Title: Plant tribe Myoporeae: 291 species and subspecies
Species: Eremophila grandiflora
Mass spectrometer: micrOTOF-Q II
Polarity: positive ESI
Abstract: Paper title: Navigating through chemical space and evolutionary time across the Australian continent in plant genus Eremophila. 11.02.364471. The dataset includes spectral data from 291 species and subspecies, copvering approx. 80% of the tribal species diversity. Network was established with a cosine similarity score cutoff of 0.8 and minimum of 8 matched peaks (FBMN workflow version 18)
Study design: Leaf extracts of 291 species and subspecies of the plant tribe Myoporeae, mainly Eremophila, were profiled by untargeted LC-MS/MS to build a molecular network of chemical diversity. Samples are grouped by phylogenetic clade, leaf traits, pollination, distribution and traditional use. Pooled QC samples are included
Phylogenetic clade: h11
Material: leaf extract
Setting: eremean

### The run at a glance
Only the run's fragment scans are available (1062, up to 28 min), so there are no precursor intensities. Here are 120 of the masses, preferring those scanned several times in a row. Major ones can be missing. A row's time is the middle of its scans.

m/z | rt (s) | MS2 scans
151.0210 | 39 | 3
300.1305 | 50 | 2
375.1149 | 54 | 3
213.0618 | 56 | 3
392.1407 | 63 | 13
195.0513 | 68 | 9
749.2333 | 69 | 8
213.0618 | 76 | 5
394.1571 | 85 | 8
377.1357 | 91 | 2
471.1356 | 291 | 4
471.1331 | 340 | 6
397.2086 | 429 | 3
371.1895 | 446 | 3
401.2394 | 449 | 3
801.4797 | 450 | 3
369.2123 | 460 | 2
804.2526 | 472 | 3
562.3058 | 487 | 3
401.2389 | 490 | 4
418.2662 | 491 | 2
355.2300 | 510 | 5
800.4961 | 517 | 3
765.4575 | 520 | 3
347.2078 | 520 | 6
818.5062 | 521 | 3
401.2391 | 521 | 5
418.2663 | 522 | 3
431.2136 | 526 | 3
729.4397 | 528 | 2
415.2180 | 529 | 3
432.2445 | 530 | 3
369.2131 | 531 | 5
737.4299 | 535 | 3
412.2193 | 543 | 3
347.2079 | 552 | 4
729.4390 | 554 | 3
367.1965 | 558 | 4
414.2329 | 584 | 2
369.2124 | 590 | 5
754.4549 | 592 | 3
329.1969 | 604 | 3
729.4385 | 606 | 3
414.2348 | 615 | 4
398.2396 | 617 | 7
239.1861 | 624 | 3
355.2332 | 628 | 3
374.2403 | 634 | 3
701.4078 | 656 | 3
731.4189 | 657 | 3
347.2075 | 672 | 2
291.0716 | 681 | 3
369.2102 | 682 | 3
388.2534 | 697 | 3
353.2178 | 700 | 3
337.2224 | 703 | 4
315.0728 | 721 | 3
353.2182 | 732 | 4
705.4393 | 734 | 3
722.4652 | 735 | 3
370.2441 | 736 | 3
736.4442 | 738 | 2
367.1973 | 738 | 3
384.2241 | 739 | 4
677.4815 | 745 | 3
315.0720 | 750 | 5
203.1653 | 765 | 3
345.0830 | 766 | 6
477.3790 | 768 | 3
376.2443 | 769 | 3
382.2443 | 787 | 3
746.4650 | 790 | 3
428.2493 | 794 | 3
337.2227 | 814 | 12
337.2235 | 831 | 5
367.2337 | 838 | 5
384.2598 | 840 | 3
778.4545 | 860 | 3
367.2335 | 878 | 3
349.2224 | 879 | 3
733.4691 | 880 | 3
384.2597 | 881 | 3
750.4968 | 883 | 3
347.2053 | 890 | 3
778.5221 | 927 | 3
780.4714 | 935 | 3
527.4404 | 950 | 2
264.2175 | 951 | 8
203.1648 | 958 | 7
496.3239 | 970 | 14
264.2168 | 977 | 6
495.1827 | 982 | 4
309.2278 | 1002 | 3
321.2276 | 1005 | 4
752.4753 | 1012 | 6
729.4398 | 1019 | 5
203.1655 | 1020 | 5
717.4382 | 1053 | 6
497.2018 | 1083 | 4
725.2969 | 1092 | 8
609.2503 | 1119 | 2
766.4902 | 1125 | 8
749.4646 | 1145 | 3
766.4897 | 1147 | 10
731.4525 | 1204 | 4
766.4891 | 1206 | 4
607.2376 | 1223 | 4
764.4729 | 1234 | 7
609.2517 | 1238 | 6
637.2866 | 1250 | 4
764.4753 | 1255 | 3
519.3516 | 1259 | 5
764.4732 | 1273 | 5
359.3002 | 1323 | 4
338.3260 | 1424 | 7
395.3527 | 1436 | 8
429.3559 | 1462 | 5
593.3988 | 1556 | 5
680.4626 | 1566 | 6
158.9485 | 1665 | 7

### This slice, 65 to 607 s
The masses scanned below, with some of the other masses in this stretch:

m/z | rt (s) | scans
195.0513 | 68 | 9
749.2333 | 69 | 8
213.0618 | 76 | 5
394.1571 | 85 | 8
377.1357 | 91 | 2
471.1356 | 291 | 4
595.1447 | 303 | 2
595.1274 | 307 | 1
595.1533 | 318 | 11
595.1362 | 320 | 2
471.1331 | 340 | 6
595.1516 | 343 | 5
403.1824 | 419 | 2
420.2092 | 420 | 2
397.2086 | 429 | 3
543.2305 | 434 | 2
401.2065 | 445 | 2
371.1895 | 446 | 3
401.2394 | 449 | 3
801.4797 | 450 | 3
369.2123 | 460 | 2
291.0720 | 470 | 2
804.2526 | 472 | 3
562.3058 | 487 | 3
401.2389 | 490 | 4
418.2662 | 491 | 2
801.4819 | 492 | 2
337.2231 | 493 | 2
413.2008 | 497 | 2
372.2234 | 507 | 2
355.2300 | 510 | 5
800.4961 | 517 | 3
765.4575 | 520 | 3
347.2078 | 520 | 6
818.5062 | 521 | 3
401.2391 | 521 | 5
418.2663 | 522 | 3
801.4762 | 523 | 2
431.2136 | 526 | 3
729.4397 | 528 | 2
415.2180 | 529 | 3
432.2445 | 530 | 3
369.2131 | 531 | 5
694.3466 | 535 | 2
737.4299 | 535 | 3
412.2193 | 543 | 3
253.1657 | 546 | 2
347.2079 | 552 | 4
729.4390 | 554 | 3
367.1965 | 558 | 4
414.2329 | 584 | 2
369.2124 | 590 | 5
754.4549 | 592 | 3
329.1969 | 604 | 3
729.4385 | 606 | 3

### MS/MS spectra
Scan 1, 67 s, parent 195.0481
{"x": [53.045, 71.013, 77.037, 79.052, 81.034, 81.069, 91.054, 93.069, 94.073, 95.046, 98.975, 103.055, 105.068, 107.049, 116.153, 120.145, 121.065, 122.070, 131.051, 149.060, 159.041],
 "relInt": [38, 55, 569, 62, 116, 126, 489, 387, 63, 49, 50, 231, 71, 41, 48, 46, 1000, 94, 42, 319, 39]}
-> Tentative composition C10H11O2S+. Confidence 0.53.
Peak formulas, by exact mass:
  71.013 C3H3O2+
  77.037 C6H5+
  81.034 C5H5O+
  81.069 C6H9+
  91.054 C7H7+
  93.069 C7H9+
  103.055 C8H7+
  105.068 C8H9+
  107.049 C7H7O+
  121.065 C8H9O+
  149.060 C9H9O2+

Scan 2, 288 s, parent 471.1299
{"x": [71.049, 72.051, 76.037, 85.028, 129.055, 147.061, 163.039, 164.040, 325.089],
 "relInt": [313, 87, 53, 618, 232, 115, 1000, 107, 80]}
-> Likely metal adduct ion. Confidence 0.58.

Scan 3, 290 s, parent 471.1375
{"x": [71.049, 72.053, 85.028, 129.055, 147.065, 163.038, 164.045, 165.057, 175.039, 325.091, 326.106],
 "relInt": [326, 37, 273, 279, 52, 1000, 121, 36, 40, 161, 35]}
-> Likely metal adduct ion. Confidence 0.58.

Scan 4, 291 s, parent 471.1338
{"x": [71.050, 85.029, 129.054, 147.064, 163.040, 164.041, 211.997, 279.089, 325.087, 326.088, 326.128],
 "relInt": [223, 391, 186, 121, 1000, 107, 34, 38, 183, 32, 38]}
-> Likely metal adduct ion. Confidence 0.58.

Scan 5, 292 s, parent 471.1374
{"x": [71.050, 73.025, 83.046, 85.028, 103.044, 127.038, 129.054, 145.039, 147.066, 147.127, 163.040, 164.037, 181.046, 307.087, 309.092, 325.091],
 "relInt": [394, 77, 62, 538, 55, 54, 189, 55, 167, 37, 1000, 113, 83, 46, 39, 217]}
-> Likely metal adduct ion. Confidence 0.58.

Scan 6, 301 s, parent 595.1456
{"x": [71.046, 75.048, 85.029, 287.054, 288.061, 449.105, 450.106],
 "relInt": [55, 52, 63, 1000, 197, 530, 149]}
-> C30H27O13+; most likely C30H26O13 as [M+H]+. No structure assigned. Confidence 0.73. Class: Flavonoids.
Peak formulas, by exact mass:
  85.029 C4H5O2+
  287.054 C15H11O6+
Chance of each structure for C30H26O13 [M+H]+:
  Tiliroside, O=C(C=Cc1ccc(O)cc1)OCC1OC(Oc2c(-c3ccc(O)cc3)oc3cc(O)cc(O)c3c2=O)C(O)C(O)C1O, p=10%
  buddlenoid A, O=C(C=Cc1ccc(O)cc1)OCC1OC(Oc2cc(O)c3c(=O)c(O)c(-c4ccc(O)cc4)oc3c2)C(O)C(O)C1O, p=5%
  O=C(C=Cc1ccc(O)cc1)OCC1OC(Oc2cc3c(O)cc(=O)cc-3oc2-c2ccc(O)c(O)c2)C(O)C(O)C1O, p=4%
  7-O-(4-Hydroxycinnamoyl) astragalin, O=C(C=Cc1ccc(O)cc1)Oc1cc(O)c2c(=O)c(OC3OC(CO)C(O)C(O)C3O)c(-c3ccc(O)cc3)oc2c1, p=3%
  not listed, p=78%

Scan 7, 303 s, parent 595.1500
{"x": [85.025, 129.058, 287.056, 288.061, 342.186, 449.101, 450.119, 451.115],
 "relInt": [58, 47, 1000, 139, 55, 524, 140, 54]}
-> C30H27O13+; most likely C30H26O13 as [M+H]+. No structure assigned. Confidence 0.73. Class: Flavonoids.
Peak formulas, by exact mass:
  287.056 C15H11O6+
  449.101 C28H17O6+
  451.115 C28H19O6+
Chance of each structure for C30H26O13 [M+H]+:
  Tiliroside, O=C(C=Cc1ccc(O)cc1)OCC1OC(Oc2c(-c3ccc(O)cc3)oc3cc(O)cc(O)c3c2=O)C(O)C(O)C1O, p=10%
  buddlenoid A, O=C(C=Cc1ccc(O)cc1)OCC1OC(Oc2cc(O)c3c(=O)c(O)c(-c4ccc(O)cc4)oc3c2)C(O)C(O)C1O, p=5%
  O=C(C=Cc1ccc(O)cc1)OCC1OC(Oc2cc3c(O)cc(=O)cc-3oc2-c2ccc(O)c(O)c2)C(O)C(O)C1O, p=4%
  7-O-(4-Hydroxycinnamoyl) astragalin, O=C(C=Cc1ccc(O)cc1)Oc1cc(O)c2c(=O)c(OC3OC(CO)C(O)C(O)C3O)c(-c3ccc(O)cc3)oc2c1, p=3%
  not listed, p=78%

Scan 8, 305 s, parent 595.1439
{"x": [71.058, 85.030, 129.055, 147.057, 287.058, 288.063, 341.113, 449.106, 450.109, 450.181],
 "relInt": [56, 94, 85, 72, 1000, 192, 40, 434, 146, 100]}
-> C30H27O13+; most likely C30H26O13 as [M+H]+. No structure assigned. Confidence 0.72. Class: Flavonoids.
Peak formulas, by exact mass:
  85.030 C4H5O2+
  129.055 C6H9O3+
  341.113 C23H17O3+
Chance of each structure for C30H26O13 [M+H]+:
  Tiliroside, O=C(C=Cc1ccc(O)cc1)OCC1OC(Oc2c(-c3ccc(O)cc3)oc3cc(O)cc(O)c3c2=O)C(O)C(O)C1O, p=10%
  buddlenoid A, O=C(C=Cc1ccc(O)cc1)OCC1OC(Oc2cc(O)c3c(=O)c(O)c(-c4ccc(O)cc4)oc3c2)C(O)C(O)C1O, p=5%
  O=C(C=Cc1ccc(O)cc1)OCC1OC(Oc2cc3c(O)cc(=O)cc-3oc2-c2ccc(O)c(O)c2)C(O)C(O)C1O, p=4%
  7-O-(4-Hydroxycinnamoyl) astragalin, O=C(C=Cc1ccc(O)cc1)Oc1cc(O)c2c(=O)c(OC3OC(CO)C(O)C(O)C3O)c(-c3ccc(O)cc3)oc2c1, p=3%
  not listed, p=78%

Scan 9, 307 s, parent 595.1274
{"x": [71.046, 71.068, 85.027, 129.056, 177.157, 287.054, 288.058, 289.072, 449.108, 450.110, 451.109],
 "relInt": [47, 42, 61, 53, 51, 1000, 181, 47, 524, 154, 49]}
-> Tentative composition C26H27O16+. Confidence 0.78.
Peak formulas, by exact mass:
  85.027 C4H5O2+
  129.056 C6H9O3+
  287.054 C15H11O6+
  289.072 C15H13O6+

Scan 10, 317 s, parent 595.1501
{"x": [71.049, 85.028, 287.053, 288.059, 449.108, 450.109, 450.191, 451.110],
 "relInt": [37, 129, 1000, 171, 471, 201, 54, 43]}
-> C30H27O13+; most likely C30H26O13 as [M+H]+. No structure assigned. Confidence 0.73. Class: Flavonoids.
Peak formulas, by exact mass:
  85.028 C4H5O2+
  287.053 C15H11O6+
  449.108 C21H21O11+
Chance of each structure for C30H26O13 [M+H]+:
  Tiliroside, O=C(C=Cc1ccc(O)cc1)OCC1OC(Oc2c(-c3ccc(O)cc3)oc3cc(O)cc(O)c3c2=O)C(O)C(O)C1O, p=10%
  buddlenoid A, O=C(C=Cc1ccc(O)cc1)OCC1OC(Oc2cc(O)c3c(=O)c(O)c(-c4ccc(O)cc4)oc3c2)C(O)C(O)C1O, p=5%
  O=C(C=Cc1ccc(O)cc1)OCC1OC(Oc2cc3c(O)cc(=O)cc-3oc2-c2ccc(O)c(O)c2)C(O)C(O)C1O, p=4%
  7-O-(4-Hydroxycinnamoyl) astragalin, O=C(C=Cc1ccc(O)cc1)Oc1cc(O)c2c(=O)c(OC3OC(CO)C(O)C(O)C3O)c(-c3ccc(O)cc3)oc2c1, p=3%
  not listed, p=78%

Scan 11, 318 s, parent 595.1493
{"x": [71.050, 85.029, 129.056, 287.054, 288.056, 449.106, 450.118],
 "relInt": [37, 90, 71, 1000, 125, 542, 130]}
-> C30H27O13+; most likely C30H26O13 as [M+H]+. No structure assigned. Confidence 0.73. Class: Flavonoids.
Peak formulas, by exact mass:
  85.029 C4H5O2+
  129.056 C6H9O3+
  287.054 C15H11O6+
Chance of each structure for C30H26O13 [M+H]+:
  Tiliroside, O=C(C=Cc1ccc(O)cc1)OCC1OC(Oc2c(-c3ccc(O)cc3)oc3cc(O)cc(O)c3c2=O)C(O)C(O)C1O, p=10%
  buddlenoid A, O=C(C=Cc1ccc(O)cc1)OCC1OC(Oc2cc(O)c3c(=O)c(O)c(-c4ccc(O)cc4)oc3c2)C(O)C(O)C1O, p=5%
  O=C(C=Cc1ccc(O)cc1)OCC1OC(Oc2cc3c(O)cc(=O)cc-3oc2-c2ccc(O)c(O)c2)C(O)C(O)C1O, p=4%
  7-O-(4-Hydroxycinnamoyl) astragalin, O=C(C=Cc1ccc(O)cc1)Oc1cc(O)c2c(=O)c(OC3OC(CO)C(O)C(O)C3O)c(-c3ccc(O)cc3)oc2c1, p=3%
  not listed, p=78%

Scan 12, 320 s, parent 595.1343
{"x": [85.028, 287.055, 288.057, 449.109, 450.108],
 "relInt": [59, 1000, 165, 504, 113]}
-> C30H27O13+; most likely C30H26O13 as [M+H]+. No structure assigned. Confidence 0.73. Class: Flavonoids.
Peak formulas, by exact mass:
  85.028 C4H5O2+
  287.055 C15H11O6+
  449.109 C21H21O11+
Chance of each structure for C30H26O13 [M+H]+:
  Tiliroside, O=C(C=Cc1ccc(O)cc1)OCC1OC(Oc2c(-c3ccc(O)cc3)oc3cc(O)cc(O)c3c2=O)C(O)C(O)C1O, p=10%
  buddlenoid A, O=C(C=Cc1ccc(O)cc1)OCC1OC(Oc2cc(O)c3c(=O)c(O)c(-c4ccc(O)cc4)oc3c2)C(O)C(O)C1O, p=5%
  O=C(C=Cc1ccc(O)cc1)OCC1OC(Oc2cc3c(O)cc(=O)cc-3oc2-c2ccc(O)c(O)c2)C(O)C(O)C1O, p=4%
  7-O-(4-Hydroxycinnamoyl) astragalin, O=C(C=Cc1ccc(O)cc1)Oc1cc(O)c2c(=O)c(OC3OC(CO)C(O)C(O)C3O)c(-c3ccc(O)cc3)oc2c1, p=3%
  not listed, p=78%

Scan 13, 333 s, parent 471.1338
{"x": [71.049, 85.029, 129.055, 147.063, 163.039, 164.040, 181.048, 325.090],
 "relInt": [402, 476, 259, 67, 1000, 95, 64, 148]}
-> Likely metal adduct ion. Confidence 0.58.

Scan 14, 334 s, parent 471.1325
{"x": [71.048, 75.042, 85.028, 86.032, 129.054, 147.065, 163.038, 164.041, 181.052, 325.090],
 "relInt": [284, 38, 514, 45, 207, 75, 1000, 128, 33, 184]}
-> Likely metal adduct ion. Confidence 0.58.

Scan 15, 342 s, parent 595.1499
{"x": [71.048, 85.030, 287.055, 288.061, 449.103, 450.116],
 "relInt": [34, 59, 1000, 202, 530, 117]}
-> C30H27O13+; most likely C30H26O13 as [M+H]+. No structure assigned. Confidence 0.73. Class: Flavonoids.
Peak formulas, by exact mass:
  287.055 C15H11O6+
Chance of each structure for C30H26O13 [M+H]+:
  Tiliroside, O=C(C=Cc1ccc(O)cc1)OCC1OC(Oc2c(-c3ccc(O)cc3)oc3cc(O)cc(O)c3c2=O)C(O)C(O)C1O, p=10%
  buddlenoid A, O=C(C=Cc1ccc(O)cc1)OCC1OC(Oc2cc(O)c3c(=O)c(O)c(-c4ccc(O)cc4)oc3c2)C(O)C(O)C1O, p=5%
  O=C(C=Cc1ccc(O)cc1)OCC1OC(Oc2cc3c(O)cc(=O)cc-3oc2-c2ccc(O)c(O)c2)C(O)C(O)C1O, p=4%
  7-O-(4-Hydroxycinnamoyl) astragalin, O=C(C=Cc1ccc(O)cc1)Oc1cc(O)c2c(=O)c(OC3OC(CO)C(O)C(O)C3O)c(-c3ccc(O)cc3)oc2c1, p=3%
  not listed, p=78%

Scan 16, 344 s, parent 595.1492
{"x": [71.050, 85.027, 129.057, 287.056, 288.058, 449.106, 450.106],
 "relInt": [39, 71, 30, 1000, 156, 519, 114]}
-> C30H27O13+; most likely C30H26O13 as [M+H]+. No structure assigned. Confidence 0.73. Class: Flavonoids.
Peak formulas, by exact mass:
  85.027 C4H5O2+
  287.056 C15H11O6+
Chance of each structure for C30H26O13 [M+H]+:
  Tiliroside, O=C(C=Cc1ccc(O)cc1)OCC1OC(Oc2c(-c3ccc(O)cc3)oc3cc(O)cc(O)c3c2=O)C(O)C(O)C1O, p=10%
  buddlenoid A, O=C(C=Cc1ccc(O)cc1)OCC1OC(Oc2cc(O)c3c(=O)c(O)c(-c4ccc(O)cc4)oc3c2)C(O)C(O)C1O, p=5%
  O=C(C=Cc1ccc(O)cc1)OCC1OC(Oc2cc3c(O)cc(=O)cc-3oc2-c2ccc(O)c(O)c2)C(O)C(O)C1O, p=4%
  7-O-(4-Hydroxycinnamoyl) astragalin, O=C(C=Cc1ccc(O)cc1)Oc1cc(O)c2c(=O)c(OC3OC(CO)C(O)C(O)C3O)c(-c3ccc(O)cc3)oc2c1, p=3%
  not listed, p=78%

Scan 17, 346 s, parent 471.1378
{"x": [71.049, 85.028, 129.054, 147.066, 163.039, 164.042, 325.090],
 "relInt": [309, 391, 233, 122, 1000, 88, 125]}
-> Likely metal adduct ion. Confidence 0.58.

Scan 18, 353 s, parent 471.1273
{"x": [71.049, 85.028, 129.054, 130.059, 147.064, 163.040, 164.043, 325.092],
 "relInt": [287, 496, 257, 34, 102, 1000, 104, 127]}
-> Likely metal adduct ion. Confidence 0.58.

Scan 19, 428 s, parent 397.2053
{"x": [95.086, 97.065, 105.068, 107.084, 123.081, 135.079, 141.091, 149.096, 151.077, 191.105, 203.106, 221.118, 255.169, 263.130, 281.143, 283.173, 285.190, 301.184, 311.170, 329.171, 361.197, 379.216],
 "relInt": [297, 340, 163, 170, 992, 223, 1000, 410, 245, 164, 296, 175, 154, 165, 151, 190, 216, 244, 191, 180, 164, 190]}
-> Tentative composition C18H29N4O6+. The call may need more than this one scan. Confidence 0.68.
Peak formulas, by exact mass:
  95.086 C7H11+
  97.065 C6H9O+
  107.084 C8H11+
  123.081 C8H11O+
  135.079 C9H11O+
  141.091 C8H13O2+
  149.096 C10H13O+
  151.077 C9H11O2+
  203.106 C13H15O2+
  221.118 C13H17O3+
  255.169 C13H23N2O3+
  285.190 C13H25N4O3+
  301.184 C13H25N4O4+
  311.170 C14H23N4O4+
  329.171 C15H25N2O6+
Chance of each structure for C18H28N4O6 [M+H]+:
  CCC(C)C(NC(=O)C1CCC(=O)N1)C(=O)NCC(=O)N1CCCC1C(=O)O (in silico), p=12%
  CC(C)CC(NC(=O)C1CCC(=O)N1)C(=O)NCC(=O)N1CCCC1C(=O)O, p=3%
  not listed, p=85%

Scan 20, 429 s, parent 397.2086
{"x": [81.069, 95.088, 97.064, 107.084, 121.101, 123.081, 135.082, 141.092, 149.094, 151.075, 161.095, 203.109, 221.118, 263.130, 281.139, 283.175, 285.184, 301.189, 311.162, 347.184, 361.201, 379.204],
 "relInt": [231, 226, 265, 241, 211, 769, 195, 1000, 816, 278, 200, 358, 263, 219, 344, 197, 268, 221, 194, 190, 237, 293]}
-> Tentative composition C18H29N4O6+. The call may need more than this one scan. Confidence 0.54.
Peak formulas, by exact mass:
  81.069 C6H9+
  97.064 C6H9O+
  107.084 C8H11+
  123.081 C8H11O+
  135.082 C9H11O+
  141.092 C8H13O2+
  151.075 C9H11O2+
  161.095 C11H13O+
  203.109 C13H15O2+
  221.118 C13H17O3+
  283.175 C13H23N4O3+
  301.189 C13H25N4O4+
  311.162 C15H23N2O5+

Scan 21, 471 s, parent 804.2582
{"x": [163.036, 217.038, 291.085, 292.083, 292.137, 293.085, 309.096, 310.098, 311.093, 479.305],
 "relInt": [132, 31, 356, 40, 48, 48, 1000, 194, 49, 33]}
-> Tentative composition C34H46NO21+. A better scan would help confirm this. Confidence 0.76.
Peak formulas, by exact mass:
  291.085 C15H15O6+
  292.137 C12H22NO7+
  293.085 C11H17O9+
  309.096 C15H17O7+
  311.093 C18H15O5+

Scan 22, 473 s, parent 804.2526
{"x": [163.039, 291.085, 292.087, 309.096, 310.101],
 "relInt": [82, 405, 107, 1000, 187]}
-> Tentative composition C34H46NO21+. Confidence 0.78.
Peak formulas, by exact mass:
  163.039 C9H7O3+
  291.085 C15H15O6+
  309.096 C15H17O7+

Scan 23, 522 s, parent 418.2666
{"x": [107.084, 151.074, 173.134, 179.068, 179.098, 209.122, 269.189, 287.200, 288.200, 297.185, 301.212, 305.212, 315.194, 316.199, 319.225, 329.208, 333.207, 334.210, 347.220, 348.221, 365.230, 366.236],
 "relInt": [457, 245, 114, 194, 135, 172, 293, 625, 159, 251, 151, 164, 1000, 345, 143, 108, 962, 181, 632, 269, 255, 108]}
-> Tentative composition C23H36N3O4+. The call may need more than this one scan. Confidence 0.64.
Peak formulas, by exact mass:
  107.084 C8H11+
  173.134 C13H17+
  297.185 C20H25O2+
  301.212 C15H29N2O4+
  305.212 C19H29O3+
  315.194 C20H27O3+
  319.225 C20H31O3+
  329.208 C21H29O3+
  333.207 C20H29O4+
  347.220 C21H31O4+

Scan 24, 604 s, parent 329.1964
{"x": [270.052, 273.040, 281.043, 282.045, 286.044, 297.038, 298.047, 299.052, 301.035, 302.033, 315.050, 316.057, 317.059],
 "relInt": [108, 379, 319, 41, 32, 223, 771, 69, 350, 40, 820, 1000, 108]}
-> Likely metal adduct ion. Confidence 0.51.

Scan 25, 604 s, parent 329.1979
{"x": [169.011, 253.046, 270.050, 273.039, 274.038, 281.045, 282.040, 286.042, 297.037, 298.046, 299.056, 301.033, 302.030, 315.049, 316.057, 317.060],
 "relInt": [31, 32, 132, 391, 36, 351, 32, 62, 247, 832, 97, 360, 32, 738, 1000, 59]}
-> Likely metal adduct ion. Confidence 0.51.

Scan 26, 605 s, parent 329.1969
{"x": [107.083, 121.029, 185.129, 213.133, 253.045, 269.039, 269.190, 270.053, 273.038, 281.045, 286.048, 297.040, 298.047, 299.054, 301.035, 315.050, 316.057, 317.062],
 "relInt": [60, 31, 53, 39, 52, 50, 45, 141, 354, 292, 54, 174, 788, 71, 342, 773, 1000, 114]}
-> Likely metal adduct ion. Confidence 0.51.

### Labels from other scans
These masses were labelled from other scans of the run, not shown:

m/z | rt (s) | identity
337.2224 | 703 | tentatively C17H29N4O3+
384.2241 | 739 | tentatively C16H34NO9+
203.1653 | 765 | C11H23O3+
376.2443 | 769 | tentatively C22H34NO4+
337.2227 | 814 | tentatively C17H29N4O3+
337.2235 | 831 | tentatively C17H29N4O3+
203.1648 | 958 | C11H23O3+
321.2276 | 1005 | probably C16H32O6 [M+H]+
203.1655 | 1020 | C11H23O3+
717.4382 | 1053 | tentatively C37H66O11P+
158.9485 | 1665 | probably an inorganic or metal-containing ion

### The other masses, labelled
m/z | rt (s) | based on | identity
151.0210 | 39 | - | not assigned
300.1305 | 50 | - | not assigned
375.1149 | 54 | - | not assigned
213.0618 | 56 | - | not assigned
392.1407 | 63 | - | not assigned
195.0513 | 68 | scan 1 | tentatively C10H11O2S+
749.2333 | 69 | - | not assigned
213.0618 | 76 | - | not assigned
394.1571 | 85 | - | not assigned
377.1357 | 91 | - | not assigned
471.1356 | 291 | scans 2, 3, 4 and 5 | probably a metal adduct ion
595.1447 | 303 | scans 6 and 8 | probably C30H26O13 [M+H]+
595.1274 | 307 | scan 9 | tentatively C26H27O16+
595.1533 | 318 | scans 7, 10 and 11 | probably C30H26O13 [M+H]+
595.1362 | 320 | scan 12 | probably C30H26O13 [M+H]+
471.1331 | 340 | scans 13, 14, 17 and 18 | probably a metal adduct ion
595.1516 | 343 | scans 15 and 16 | probably C30H26O13 [M+H]+
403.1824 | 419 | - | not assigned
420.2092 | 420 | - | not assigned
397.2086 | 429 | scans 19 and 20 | tentatively C18H29N4O6+
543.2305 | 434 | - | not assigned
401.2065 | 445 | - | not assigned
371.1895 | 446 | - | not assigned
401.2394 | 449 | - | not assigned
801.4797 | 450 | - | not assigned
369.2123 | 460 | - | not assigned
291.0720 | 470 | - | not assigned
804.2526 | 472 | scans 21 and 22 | tentatively C34H46NO21+
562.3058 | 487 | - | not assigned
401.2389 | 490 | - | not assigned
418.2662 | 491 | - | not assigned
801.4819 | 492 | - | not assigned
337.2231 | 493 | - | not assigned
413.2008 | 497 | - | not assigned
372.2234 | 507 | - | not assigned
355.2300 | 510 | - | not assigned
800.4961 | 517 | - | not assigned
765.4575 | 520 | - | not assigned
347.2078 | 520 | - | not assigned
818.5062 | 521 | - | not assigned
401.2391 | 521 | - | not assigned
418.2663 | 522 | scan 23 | tentatively C23H36N3O4+
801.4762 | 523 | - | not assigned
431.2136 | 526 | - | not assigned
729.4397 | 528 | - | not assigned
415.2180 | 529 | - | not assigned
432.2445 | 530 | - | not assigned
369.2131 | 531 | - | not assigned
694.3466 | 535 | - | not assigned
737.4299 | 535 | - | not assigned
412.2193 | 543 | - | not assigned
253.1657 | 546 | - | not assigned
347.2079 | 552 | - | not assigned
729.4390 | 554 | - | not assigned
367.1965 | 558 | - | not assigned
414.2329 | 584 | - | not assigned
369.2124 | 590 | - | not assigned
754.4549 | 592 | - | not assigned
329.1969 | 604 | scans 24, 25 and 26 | probably a metal adduct ion
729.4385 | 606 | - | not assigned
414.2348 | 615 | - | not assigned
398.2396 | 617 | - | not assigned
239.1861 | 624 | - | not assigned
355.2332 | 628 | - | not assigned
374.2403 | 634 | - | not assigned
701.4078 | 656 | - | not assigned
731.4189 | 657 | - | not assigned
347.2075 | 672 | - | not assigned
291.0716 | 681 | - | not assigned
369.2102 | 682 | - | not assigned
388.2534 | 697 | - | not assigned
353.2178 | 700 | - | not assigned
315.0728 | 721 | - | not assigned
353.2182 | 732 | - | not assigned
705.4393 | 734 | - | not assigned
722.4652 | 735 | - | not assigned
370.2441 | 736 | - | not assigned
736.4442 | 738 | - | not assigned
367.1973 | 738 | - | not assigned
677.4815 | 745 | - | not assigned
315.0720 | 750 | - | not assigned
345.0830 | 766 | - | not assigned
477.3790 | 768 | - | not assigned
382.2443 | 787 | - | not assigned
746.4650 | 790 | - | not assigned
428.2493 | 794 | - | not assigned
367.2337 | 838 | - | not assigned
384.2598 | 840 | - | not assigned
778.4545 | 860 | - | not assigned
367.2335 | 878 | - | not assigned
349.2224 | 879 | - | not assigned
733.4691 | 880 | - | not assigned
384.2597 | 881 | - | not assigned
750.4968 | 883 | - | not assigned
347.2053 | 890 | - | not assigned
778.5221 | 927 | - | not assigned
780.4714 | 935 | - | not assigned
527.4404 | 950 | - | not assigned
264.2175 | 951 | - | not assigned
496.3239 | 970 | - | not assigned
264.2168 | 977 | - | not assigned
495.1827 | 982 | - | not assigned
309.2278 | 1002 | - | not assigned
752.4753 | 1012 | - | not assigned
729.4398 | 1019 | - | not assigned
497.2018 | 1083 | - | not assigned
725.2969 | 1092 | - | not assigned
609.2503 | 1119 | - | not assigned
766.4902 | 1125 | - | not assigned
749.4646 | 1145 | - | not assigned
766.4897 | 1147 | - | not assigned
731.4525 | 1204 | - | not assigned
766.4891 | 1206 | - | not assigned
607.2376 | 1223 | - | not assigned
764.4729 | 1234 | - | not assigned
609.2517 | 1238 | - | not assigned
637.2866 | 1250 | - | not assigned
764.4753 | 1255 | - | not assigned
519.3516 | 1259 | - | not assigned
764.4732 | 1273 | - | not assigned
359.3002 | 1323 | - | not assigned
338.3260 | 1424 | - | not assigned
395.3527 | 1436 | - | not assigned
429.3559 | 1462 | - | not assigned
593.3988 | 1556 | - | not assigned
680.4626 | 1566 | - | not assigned